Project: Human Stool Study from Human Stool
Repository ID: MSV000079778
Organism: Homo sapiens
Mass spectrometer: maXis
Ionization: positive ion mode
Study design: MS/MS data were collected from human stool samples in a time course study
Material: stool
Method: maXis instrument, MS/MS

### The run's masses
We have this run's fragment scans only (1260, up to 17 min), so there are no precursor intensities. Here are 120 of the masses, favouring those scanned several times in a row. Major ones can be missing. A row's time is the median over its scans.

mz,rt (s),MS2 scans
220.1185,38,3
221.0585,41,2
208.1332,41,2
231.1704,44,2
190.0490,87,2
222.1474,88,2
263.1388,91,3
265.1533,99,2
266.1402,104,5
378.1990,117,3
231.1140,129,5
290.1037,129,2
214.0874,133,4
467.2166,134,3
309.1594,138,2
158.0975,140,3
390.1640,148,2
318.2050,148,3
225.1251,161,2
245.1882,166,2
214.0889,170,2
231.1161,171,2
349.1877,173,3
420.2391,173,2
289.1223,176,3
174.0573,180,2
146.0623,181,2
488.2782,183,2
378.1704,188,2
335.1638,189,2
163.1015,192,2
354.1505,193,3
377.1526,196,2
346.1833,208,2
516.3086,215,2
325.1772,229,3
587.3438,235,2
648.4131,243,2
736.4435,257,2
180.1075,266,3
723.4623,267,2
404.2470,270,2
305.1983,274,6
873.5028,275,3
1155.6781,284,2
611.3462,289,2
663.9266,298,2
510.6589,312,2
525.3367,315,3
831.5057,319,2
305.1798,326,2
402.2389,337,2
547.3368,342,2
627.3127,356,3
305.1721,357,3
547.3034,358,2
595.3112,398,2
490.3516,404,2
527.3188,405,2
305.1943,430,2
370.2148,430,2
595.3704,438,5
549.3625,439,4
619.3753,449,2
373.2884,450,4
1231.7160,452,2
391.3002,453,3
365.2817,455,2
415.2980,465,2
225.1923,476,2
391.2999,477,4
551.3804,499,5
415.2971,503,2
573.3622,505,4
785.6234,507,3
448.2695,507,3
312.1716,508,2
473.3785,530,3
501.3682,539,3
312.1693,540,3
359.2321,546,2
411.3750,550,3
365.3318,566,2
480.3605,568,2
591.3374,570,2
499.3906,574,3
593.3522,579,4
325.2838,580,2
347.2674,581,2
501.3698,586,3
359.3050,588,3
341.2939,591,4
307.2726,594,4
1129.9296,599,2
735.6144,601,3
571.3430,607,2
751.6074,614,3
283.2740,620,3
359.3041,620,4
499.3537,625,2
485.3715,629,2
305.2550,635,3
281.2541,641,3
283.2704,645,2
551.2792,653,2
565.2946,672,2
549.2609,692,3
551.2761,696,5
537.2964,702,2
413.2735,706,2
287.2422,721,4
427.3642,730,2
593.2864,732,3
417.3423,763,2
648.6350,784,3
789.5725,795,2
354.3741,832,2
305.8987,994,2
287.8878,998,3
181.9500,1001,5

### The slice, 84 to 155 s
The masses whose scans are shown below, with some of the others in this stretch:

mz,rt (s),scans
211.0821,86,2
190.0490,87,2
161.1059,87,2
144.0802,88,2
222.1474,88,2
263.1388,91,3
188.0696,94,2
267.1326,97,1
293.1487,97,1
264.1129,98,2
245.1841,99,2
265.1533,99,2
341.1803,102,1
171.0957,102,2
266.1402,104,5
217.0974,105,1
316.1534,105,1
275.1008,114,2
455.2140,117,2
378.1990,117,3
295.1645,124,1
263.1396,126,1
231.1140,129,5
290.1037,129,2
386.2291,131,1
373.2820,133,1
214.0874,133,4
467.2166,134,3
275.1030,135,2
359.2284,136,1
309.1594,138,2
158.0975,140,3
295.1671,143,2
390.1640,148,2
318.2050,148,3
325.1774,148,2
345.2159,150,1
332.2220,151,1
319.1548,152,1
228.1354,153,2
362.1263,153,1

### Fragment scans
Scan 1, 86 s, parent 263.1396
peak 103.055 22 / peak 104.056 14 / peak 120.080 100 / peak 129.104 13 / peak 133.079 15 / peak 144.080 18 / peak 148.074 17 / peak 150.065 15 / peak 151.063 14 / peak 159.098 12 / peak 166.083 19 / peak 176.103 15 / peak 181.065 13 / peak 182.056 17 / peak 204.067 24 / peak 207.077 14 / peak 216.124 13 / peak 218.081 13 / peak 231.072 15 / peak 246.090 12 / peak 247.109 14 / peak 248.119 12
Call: Tentative formulas, best first: C14H19N2O3+, score 0.43. Precursor loses C2H7N to 218.081, C4H8 to 207.077, C3H9N to 204.067. Low-mass fragments fit 129.104 C6H13N2O+.

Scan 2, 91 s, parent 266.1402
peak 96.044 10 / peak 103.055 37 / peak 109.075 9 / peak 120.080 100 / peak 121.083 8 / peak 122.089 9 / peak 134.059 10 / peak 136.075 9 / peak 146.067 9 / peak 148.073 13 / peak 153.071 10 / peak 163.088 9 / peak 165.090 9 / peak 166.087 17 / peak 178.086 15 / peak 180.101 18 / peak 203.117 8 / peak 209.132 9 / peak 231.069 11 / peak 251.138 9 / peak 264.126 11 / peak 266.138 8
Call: Best ion formula, uncertain: C14H20NO4+.
Peak formulas, by exact mass:
- m/z 96.044 C5H6NO+
- m/z 103.055 C8H7+
- m/z 120.080 C8H10N+
- m/z 134.059 C8H8NO+
- m/z 136.075 C8H10NO+
- m/z 153.071 C12H9+
- m/z 165.090 C10H13O2+
- m/z 166.087 C9H12NO2+
- m/z 178.086 C10H12NO2+ (C4H8O2 lost)
- m/z 180.101 C10H14NO2+ (C4H6O2 lost)
- m/z 266.138 C14H20NO4+ precursor

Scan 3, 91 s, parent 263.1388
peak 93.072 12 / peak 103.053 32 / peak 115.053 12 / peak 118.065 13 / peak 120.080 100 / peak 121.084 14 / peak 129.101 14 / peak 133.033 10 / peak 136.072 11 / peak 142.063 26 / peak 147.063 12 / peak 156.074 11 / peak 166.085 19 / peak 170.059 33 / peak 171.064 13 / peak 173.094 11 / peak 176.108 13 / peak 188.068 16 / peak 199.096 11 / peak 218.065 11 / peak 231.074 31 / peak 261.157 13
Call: Best ion formula, uncertain: C14H19N2O3+.
Peak formulas, by exact mass:
- m/z 103.053 C8H7+
- m/z 115.053 C9H7+
- m/z 118.065 C8H8N+
- m/z 120.080 C8H10N+
- m/z 129.101 C6H13N2O+
- m/z 166.085 C9H12NO2+ (C5H7NO lost)
- m/z 170.059 C11H8NO+
- m/z 173.094 C12H13O+ (C2H6N2O2 lost)
- m/z 176.108 C11H14NO+ (C3H5NO2 lost)

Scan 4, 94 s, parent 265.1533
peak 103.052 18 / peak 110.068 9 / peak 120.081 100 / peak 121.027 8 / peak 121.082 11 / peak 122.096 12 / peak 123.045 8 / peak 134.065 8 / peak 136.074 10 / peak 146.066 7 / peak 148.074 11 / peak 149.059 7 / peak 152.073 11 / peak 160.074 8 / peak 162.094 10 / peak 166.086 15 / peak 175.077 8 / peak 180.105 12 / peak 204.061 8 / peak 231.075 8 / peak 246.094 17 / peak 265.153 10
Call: Likely formula C14H20N2O3 ([M+H]+, ion C14H21N2O3+).
Peak formulas, by exact mass:
- m/z 120.081 C8H10N+
- m/z 121.027 C7H5O2+
- m/z 122.096 C8H12N+
- m/z 123.045 C7H7O2+
- m/z 148.074 C9H10NO+
- m/z 149.059 C9H9O2+
- m/z 160.074 C10H10NO+
- m/z 166.086 C9H12NO2+ (C5H9NO lost)
- m/z 175.077 C11H11O2+ (C3H10N2O lost)
- m/z 265.153 C14H21N2O3+ precursor

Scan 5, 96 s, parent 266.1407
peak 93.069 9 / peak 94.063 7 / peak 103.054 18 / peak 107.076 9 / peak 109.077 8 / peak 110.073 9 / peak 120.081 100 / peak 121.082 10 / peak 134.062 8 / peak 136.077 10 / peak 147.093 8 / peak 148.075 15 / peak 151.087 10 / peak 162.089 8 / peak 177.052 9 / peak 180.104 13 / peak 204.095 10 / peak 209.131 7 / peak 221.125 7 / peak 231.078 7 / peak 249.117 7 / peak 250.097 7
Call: Best ion formula, uncertain: C14H20NO4+. This scan alone may not settle the call.
Peak formulas, by exact mass:
- m/z 93.069 C7H9+
- m/z 94.063 C6H8N+
- m/z 103.054 C8H7+
- m/z 120.081 C8H10N+
- m/z 134.062 C8H8NO+
- m/z 136.077 C8H10NO+
- m/z 148.075 C9H10NO+
- m/z 180.104 C10H14NO2+ (C4H6O2 lost)

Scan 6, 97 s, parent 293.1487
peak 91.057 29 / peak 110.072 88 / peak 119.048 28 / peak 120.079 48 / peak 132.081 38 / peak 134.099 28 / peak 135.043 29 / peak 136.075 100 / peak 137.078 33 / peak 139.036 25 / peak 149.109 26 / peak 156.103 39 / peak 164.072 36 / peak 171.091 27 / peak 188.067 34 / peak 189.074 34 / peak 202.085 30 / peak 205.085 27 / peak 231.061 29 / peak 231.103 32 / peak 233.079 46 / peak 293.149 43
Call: Best ion formula, uncertain: C15H21N2O4+. This scan alone may not settle the call.
Peak formulas, by exact mass:
- m/z 119.048 C8H7O+
- m/z 132.081 C9H10N+
- m/z 135.043 C8H7O2+
- m/z 136.075 C8H10NO+
- m/z 149.109 C9H13N2+
- m/z 156.103 C8H14NO2+
- m/z 164.072 C9H10NO2+
- m/z 171.091 C11H11N2+
- m/z 202.085 C12H12NO2+ (C3H9NO2 lost)
- m/z 205.085 C12H13O3+ (C3H8N2O lost)
- m/z 231.103 C14H15O3+ (CH6N2O lost)
- m/z 233.079 C13H13O4+ (C2H8N2 lost)
- m/z 293.149 C15H21N2O4+ precursor

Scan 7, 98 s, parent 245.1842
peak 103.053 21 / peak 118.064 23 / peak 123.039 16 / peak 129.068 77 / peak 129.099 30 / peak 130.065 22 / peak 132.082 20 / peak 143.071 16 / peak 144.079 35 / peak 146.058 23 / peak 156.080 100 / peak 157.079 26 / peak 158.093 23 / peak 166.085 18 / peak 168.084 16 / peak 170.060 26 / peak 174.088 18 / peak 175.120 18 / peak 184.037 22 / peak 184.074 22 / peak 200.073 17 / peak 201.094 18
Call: Tentative formulas, best first: C12H25N2O3+, score 0.12.

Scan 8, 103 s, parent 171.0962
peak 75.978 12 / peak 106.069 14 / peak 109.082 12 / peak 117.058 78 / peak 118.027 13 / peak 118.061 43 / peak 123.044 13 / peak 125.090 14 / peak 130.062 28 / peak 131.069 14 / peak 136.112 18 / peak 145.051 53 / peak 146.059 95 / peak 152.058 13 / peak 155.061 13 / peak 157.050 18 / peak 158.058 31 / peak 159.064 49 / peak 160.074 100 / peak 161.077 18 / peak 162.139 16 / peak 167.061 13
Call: Precursor loses CH2O2 to 125.090.

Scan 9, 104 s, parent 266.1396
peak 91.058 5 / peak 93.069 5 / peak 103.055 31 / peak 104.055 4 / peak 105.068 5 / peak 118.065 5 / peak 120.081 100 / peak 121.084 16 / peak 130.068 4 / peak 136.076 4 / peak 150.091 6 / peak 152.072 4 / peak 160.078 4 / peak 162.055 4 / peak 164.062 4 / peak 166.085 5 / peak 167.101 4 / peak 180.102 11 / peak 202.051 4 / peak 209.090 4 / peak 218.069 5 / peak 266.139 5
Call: Best ion formula, uncertain: C14H20NO4+.
Peak formulas, by exact mass:
- m/z 93.069 C7H9+
- m/z 103.055 C8H7+
- m/z 105.068 C8H9+
- m/z 118.065 C8H8N+
- m/z 120.081 C8H10N+
- m/z 136.076 C8H10NO+
- m/z 150.091 C9H12NO+
- m/z 152.072 C8H10NO2+
- m/z 162.055 C9H8NO2+
- m/z 166.085 C9H12NO2+
- m/z 180.102 C10H14NO2+ (C4H6O2 lost)
- m/z 266.139 C14H20NO4+ precursor

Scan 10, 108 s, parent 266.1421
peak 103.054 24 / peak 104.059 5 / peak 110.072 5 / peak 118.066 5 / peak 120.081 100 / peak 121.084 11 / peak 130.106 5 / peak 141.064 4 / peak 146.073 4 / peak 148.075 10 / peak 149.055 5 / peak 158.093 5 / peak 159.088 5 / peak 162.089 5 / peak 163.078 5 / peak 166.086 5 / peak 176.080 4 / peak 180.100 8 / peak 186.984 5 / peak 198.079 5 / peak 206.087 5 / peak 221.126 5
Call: Tentative formulas, best first: C11H24NO4S+, score 0.21.

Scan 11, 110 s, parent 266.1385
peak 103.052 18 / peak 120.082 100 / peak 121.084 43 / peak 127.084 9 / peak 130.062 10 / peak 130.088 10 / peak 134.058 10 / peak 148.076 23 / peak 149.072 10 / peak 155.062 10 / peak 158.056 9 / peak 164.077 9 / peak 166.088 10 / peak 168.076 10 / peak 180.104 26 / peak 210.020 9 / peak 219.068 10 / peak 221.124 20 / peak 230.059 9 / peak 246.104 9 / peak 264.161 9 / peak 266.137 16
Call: Best ion formula, uncertain: C14H20NO4+. Class: Carboxylic acids and derivatives.
Peak formulas, by exact mass:
- m/z 120.082 C8H10N+
- m/z 130.088 C6H12NO2+
- m/z 148.076 C9H10NO+
- m/z 166.088 C9H12NO2+
- m/z 180.104 C10H14NO2+ (C4H6O2 lost)
- m/z 266.137 C14H20NO4+ precursor

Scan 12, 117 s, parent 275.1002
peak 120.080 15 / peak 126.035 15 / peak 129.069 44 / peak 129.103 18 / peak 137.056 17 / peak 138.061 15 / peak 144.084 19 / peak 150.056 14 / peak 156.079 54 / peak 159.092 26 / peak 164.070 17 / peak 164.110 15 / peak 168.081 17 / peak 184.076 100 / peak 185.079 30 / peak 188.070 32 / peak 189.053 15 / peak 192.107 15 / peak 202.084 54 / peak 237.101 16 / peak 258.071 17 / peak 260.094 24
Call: Tentative formulas, best first: C14H15N2O4+, score 0.33.

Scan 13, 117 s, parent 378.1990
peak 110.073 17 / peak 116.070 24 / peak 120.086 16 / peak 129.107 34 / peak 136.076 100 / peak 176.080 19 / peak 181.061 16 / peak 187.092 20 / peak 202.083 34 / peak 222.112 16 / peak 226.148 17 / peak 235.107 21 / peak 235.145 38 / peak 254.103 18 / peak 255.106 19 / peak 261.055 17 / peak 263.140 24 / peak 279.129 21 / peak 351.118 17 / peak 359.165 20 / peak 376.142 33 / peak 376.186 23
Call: Best ion formula, uncertain: C19H28N3O5+. The call may need more than this one scan.
Peak formulas, by exact mass:
- m/z 116.070 C5H10NO2+
- m/z 136.076 C8H10NO+
- m/z 176.080 C9H10N3O+
- m/z 181.061 C8H9N2O3+
- m/z 202.083 C7H12N3O4+
- m/z 222.112 C12H16NO3+
- m/z 235.107 C12H15N2O3+
- m/z 235.145 C13H19N2O2+
- m/z 254.103 C12H16NO5+
- m/z 263.140 C14H19N2O3+

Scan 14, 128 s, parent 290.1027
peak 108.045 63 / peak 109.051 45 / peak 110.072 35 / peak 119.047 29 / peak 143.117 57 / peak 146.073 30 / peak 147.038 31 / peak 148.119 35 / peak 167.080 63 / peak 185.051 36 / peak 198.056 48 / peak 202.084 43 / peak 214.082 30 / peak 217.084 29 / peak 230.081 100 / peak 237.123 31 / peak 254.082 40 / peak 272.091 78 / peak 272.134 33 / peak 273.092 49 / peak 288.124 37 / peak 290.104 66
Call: Best ion formula, uncertain: C15H16NO5+.

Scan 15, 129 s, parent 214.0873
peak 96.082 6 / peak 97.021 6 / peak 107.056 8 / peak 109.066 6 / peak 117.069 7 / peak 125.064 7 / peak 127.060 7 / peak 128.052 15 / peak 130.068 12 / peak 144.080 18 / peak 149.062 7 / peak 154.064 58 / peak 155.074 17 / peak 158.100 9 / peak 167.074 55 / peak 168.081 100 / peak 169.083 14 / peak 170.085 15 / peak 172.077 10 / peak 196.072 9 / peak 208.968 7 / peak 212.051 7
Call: Likely formula C13H11NO2 ([M+H]+, ion C13H12NO2+).
Ranked candidates for C13H11NO2 [M+H]+:
- 0.07 5-(1H-indol-3-yl)penta-2,4-dienoic acid, O=C(O)C=CC=Cc1c[nH]c2ccccc12
- 0.05 2-(3H-pyrrolo[1,2-a]indol-3-yl)acetic acid, O=C(O)CC1C=Cn2c1cc1ccccc12
- 0.88 something else
Peak formulas, by exact mass:
- m/z 109.066 C7H9O+
- m/z 117.069 C9H9+ (C4H3NO2 lost)
- m/z 144.080 C10H10N+ (C3H2O2 lost)
- m/z 149.062 C9H9O2+ (C4H3N lost)
- m/z 154.064 C11H8N+ (C2H4O2 lost)
- m/z 168.081 C12H10N+ (CH2O2 lost)
- m/z 172.077 C11H10NO+ (C2H2O lost)

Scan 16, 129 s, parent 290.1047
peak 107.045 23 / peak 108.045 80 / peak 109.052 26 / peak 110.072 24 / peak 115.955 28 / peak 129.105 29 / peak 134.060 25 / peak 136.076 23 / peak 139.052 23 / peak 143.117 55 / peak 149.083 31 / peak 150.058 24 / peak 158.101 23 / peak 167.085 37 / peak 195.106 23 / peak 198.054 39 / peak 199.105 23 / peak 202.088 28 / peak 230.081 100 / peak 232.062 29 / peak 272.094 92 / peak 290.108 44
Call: Best ion formula, uncertain: C15H16NO5+. This scan alone may not settle the call.
Peak formulas, by exact mass:
- m/z 108.045 C6H6NO+
- m/z 134.060 C8H8NO+
- m/z 136.076 C8H10NO+
- m/z 139.052 C11H7+
- m/z 167.085 C13H11+
- m/z 198.054 C12H8NO2+ (C3H8O3 lost)
- m/z 202.088 C12H12NO2+ (C3H4O3 lost)
- m/z 230.081 C13H12NO3+ (C2H4O2 lost)
- m/z 232.062 C12H10NO4+ (C3H6O lost)
- m/z 272.094 C15H14NO4+ (H2O lost)

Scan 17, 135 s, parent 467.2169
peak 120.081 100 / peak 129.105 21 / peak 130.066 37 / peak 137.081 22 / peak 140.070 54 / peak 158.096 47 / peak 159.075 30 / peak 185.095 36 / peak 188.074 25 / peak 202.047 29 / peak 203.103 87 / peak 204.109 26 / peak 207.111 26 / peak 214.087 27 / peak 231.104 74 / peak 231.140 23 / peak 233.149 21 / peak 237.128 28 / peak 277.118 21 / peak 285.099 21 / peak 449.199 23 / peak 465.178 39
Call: Tentative formulas, best first: C26H31N2O6+, score 0.12.

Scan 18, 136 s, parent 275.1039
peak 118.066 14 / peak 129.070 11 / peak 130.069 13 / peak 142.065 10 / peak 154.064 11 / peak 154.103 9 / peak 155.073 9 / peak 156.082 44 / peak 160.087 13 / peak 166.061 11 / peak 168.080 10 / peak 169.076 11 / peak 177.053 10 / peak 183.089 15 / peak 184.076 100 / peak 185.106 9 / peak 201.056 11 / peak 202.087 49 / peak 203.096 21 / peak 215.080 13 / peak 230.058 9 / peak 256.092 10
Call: Tentative formulas, best first: C14H15N2O4+, score 0.26.

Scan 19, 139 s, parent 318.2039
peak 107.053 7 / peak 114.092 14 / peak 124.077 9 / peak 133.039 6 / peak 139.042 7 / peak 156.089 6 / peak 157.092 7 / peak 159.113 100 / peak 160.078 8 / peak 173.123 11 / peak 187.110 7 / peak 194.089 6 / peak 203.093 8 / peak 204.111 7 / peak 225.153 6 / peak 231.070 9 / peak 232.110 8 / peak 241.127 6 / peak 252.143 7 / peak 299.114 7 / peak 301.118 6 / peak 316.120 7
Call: Best ion formula, uncertain: C19H28NO3+. Some main peaks are unassigned, so the spectrum may be mixed.

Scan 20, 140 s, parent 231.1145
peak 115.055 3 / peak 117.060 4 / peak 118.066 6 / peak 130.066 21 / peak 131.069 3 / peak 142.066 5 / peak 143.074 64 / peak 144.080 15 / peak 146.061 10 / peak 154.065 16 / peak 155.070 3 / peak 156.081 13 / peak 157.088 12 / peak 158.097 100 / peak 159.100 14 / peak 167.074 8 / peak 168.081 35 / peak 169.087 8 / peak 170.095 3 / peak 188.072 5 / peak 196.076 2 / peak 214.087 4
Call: Tetrahydroharman-3-carboxylic acid, C13H14N2O2, [M+H]+, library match (level 2). SMILES CC1NC(C(=O)O)Cc2c1[nH]c1ccccc21 Isomers are not excluded.
Peak formulas, by exact mass:
- m/z 118.066 C8H8N+
- m/z 130.066 C9H8N+ indolylmethyl (quinolinium)
- m/z 142.066 C10H8N+ (C3H7NO2 lost)
- m/z 146.061 C9H8NO+ (C4H7NO lost)
- m/z 154.065 C11H8N+ (C2H7NO2 lost)
- m/z 156.081 C11H10N+ (C2H5NO2 lost)
- m/z 158.097 C11H12N+ (C2H3NO2 lost)
- m/z 168.081 C12H10N+ (CH5NO2 lost)
- m/z 170.095 C12H12N+ (CH3NO2 lost)
- m/z 188.072 C11H10NO2+ (C2H5N lost)
- m/z 196.076 C13H10NO+ (H2O + NH3 lost)
- m/z 214.087 C13H12NO2+ (NH3 lost)

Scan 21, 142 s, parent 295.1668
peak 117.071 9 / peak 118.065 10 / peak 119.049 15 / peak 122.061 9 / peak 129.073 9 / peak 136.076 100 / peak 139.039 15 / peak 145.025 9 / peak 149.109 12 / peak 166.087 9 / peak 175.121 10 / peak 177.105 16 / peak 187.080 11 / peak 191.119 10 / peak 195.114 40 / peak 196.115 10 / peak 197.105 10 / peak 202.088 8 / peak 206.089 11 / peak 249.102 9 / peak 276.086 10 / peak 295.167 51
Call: Best ion formula, uncertain: C15H23N2O4+.
Peak formulas, by exact mass:
- m/z 117.071 C9H9+
- m/z 118.065 C8H8N+
- m/z 119.049 C8H7O+
- m/z 122.061 C7H8NO+
- m/z 136.076 C8H10NO+
- m/z 139.039 C7H7O3+
- m/z 145.025 C4H5N2O4+
- m/z 149.109 C9H13N2+
- m/z 166.087 C9H12NO2+
- m/z 191.119 C11H15N2O+
- m/z 195.114 C10H15N2O2+
- m/z 202.088 C12H12NO2+
- m/z 295.167 C15H23N2O4+ precursor

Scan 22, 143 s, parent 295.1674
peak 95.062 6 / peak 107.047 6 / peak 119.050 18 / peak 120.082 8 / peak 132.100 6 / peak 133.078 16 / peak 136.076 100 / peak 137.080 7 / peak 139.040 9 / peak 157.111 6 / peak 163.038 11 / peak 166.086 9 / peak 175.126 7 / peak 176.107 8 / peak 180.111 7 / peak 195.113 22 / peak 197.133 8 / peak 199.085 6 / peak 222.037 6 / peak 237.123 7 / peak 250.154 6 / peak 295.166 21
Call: Tentatively H-Tyr-Ile-OH, CCC(C)C(NC(=O)C(N)Cc1ccc(O)cc1)C(=O)O or a related isomer (C15H22N2O4, [M+H]+).
Ranked candidates for C15H22N2O4 [M+H]+:
- 0.08 H-Tyr-Ile-OH, CCC(C)C(NC(=O)C(N)Cc1ccc(O)cc1)C(=O)O
- 0.03 H-Tyr-Leu-OH, CC(C)CC(NC(=O)C(N)Cc1ccc(O)cc1)C(=O)O
- 0.89 something else
Peak formulas, by exact mass:
- m/z 95.062 C5H7N2+
- m/z 107.047 C2H7N2O3+
- m/z 119.050 C8H7O+
- m/z 120.082 C8H10N+
- m/z 133.078 C8H9N2+
- m/z 136.076 C8H10NO+
- m/z 139.040 C7H7O3+
- m/z 163.038 C9H7O3+
- m/z 166.086 C9H12NO2+
- m/z 176.107 C11H14NO+
- m/z 195.113 C10H15N2O2+
- m/z 199.085 C12H11N2O+
- m/z 237.123 C12H17N2O3+ (C3H6O lost)
- m/z 295.166 C15H23N2O4+ precursor

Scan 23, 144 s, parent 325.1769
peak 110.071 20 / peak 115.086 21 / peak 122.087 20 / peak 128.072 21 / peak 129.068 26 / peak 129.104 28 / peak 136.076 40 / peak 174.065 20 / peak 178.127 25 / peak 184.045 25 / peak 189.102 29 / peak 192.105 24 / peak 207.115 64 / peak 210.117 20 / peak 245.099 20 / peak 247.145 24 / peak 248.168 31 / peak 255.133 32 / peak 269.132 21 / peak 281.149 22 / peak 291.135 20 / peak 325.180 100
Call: Best ion formula, uncertain: C16H25N2O5+. This scan alone may not settle the call.
Peak formulas, by exact mass:
- m/z 115.086 C5H11N2O+
- m/z 128.072 C6H10NO2+
- m/z 129.068 C10H9+
- m/z 136.076 C8H10NO+
- m/z 189.102 C11H13N2O+
- m/z 247.145 C14H19N2O2+ (C2H6O3 lost)
- m/z 255.133 C12H19N2O4+ (C4H6O lost)
- m/z 281.149 C14H21N2O4+ (C2H4O lost)
- m/z 291.135 C15H19N2O4+

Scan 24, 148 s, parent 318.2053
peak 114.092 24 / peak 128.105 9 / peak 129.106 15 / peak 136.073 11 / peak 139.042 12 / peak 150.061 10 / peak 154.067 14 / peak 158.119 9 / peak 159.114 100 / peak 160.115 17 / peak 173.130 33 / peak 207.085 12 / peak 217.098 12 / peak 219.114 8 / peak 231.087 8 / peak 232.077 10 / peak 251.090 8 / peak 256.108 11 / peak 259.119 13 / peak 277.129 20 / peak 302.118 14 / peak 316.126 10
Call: Best ion formula, uncertain: C19H28NO3+. Some main peaks are unassigned, so the spectrum may be mixed.

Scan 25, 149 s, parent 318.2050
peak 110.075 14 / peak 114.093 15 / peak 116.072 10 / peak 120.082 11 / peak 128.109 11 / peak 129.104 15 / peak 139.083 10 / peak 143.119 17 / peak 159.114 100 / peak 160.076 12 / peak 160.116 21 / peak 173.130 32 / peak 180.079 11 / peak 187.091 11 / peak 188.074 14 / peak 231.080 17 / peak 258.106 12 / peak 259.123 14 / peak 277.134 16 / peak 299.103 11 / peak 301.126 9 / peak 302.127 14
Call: Best ion formula, uncertain: C19H28NO3+. Some main peaks are unassigned, so the spectrum may be mixed.

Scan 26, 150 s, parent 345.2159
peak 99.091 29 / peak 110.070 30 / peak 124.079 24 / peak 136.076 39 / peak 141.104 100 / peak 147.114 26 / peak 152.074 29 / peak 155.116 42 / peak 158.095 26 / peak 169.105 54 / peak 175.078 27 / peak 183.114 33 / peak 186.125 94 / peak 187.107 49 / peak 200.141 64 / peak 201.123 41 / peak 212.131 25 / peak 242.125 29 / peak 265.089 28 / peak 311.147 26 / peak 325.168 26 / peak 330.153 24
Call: Likely formula C15H28N4O5 ([M+H]+, ion C15H29N4O5+). This scan alone may not settle the call.
Peak formulas, by exact mass:
- m/z 99.091 C5H11N2+
- m/z 110.070 C5H8N3+
- m/z 136.076 C8H10NO+
- m/z 141.104 C7H13N2O+
- m/z 147.114 C6H15N2O2+
- m/z 155.116 C8H15N2O+
- m/z 183.114 C9H15N2O2+
- m/z 186.125 C8H16N3O2+
- m/z 187.107 C8H15N2O3+
- m/z 201.123 C9H17N2O3+

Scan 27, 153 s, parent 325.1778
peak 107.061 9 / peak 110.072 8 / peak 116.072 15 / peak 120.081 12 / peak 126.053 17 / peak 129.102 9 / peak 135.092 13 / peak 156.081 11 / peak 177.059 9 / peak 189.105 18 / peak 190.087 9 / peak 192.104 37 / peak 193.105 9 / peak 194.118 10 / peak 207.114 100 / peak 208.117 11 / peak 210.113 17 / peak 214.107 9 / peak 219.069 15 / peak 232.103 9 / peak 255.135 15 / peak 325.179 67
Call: Best ion formula, uncertain: C16H25N2O5+. This scan alone may not settle the call.
Peak formulas, by exact mass:
- m/z 107.061 C6H7N2+
- m/z 116.072 C5H10NO2+
- m/z 120.081 C8H10N+
- m/z 126.053 C6H8NO2+
- m/z 129.102 C6H13N2O+
- m/z 135.092 C8H11N2+
- m/z 156.081 C11H10N+
- m/z 190.087 C11H12NO2+
- m/z 192.104 C11H14NO2+
- m/z 194.118 C11H16NO2+
- m/z 207.114 C11H15N2O2+
- m/z 210.113 C11H16NO3+
- m/z 214.107 C10H16NO4+
- m/z 255.135 C12H19N2O4+ (C4H6O lost)
- m/z 325.179 C16H25N2O5+ precursor

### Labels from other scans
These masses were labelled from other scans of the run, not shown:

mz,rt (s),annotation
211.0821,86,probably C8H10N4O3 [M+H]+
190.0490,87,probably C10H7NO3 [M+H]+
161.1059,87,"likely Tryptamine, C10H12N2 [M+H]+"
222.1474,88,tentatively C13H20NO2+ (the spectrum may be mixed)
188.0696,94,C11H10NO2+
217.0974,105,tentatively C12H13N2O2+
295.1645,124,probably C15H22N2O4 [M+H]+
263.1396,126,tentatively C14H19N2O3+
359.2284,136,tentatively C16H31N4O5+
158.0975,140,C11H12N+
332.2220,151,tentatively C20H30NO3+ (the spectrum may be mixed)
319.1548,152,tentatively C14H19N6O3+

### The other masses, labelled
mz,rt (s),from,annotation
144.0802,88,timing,probably [M+H-NH3]+ of the molecule that gives 161.1059 (likely Tryptamine)
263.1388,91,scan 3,tentatively C14H19N2O3+
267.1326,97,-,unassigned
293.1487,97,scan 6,tentatively C15H21N2O4+
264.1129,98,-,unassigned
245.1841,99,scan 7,unassigned
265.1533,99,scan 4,probably C14H20N2O3 [M+H]+
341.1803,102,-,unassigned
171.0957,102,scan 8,unassigned
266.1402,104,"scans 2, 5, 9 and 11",tentatively C14H20NO4+
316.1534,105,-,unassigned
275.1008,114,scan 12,unassigned
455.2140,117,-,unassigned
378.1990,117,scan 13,tentatively C19H28N3O5+
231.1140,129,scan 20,"putatively Tetrahydroharman-3-carboxylic acid, C13H14N2O2 [M+H]+"
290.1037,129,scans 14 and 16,tentatively C15H16NO5+
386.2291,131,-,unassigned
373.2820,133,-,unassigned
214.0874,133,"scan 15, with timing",probably [M+H-NH3]+ of the molecule that gives 231.1140 (putatively Tetrahydroharman-3-carboxylic acid)
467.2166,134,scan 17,unassigned
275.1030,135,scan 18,unassigned
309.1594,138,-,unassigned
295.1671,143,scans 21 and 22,"tentatively H-Tyr-Ile-OH or an isomer, C15H22N2O4 [M+H]+"
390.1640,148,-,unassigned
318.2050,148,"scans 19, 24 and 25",tentatively C19H28NO3+ (the spectrum may be mixed)
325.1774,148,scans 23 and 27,tentatively C16H25N2O5+
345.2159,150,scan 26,probably C15H28N4O5 [M+H]+
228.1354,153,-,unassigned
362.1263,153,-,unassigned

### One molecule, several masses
- At 87 s, 2 masses probably come from one molecule, likely Tryptamine (C10H12N2): 161.1059 [M+H]+ and 144.0802 [M+H-NH3]+.
- At 129 s, 2 masses probably come from one molecule, putatively Tetrahydroharman-3-carboxylic acid (C13H14N2O2): 231.1140 [M+H]+ and 214.0874 [M+H-NH3]+.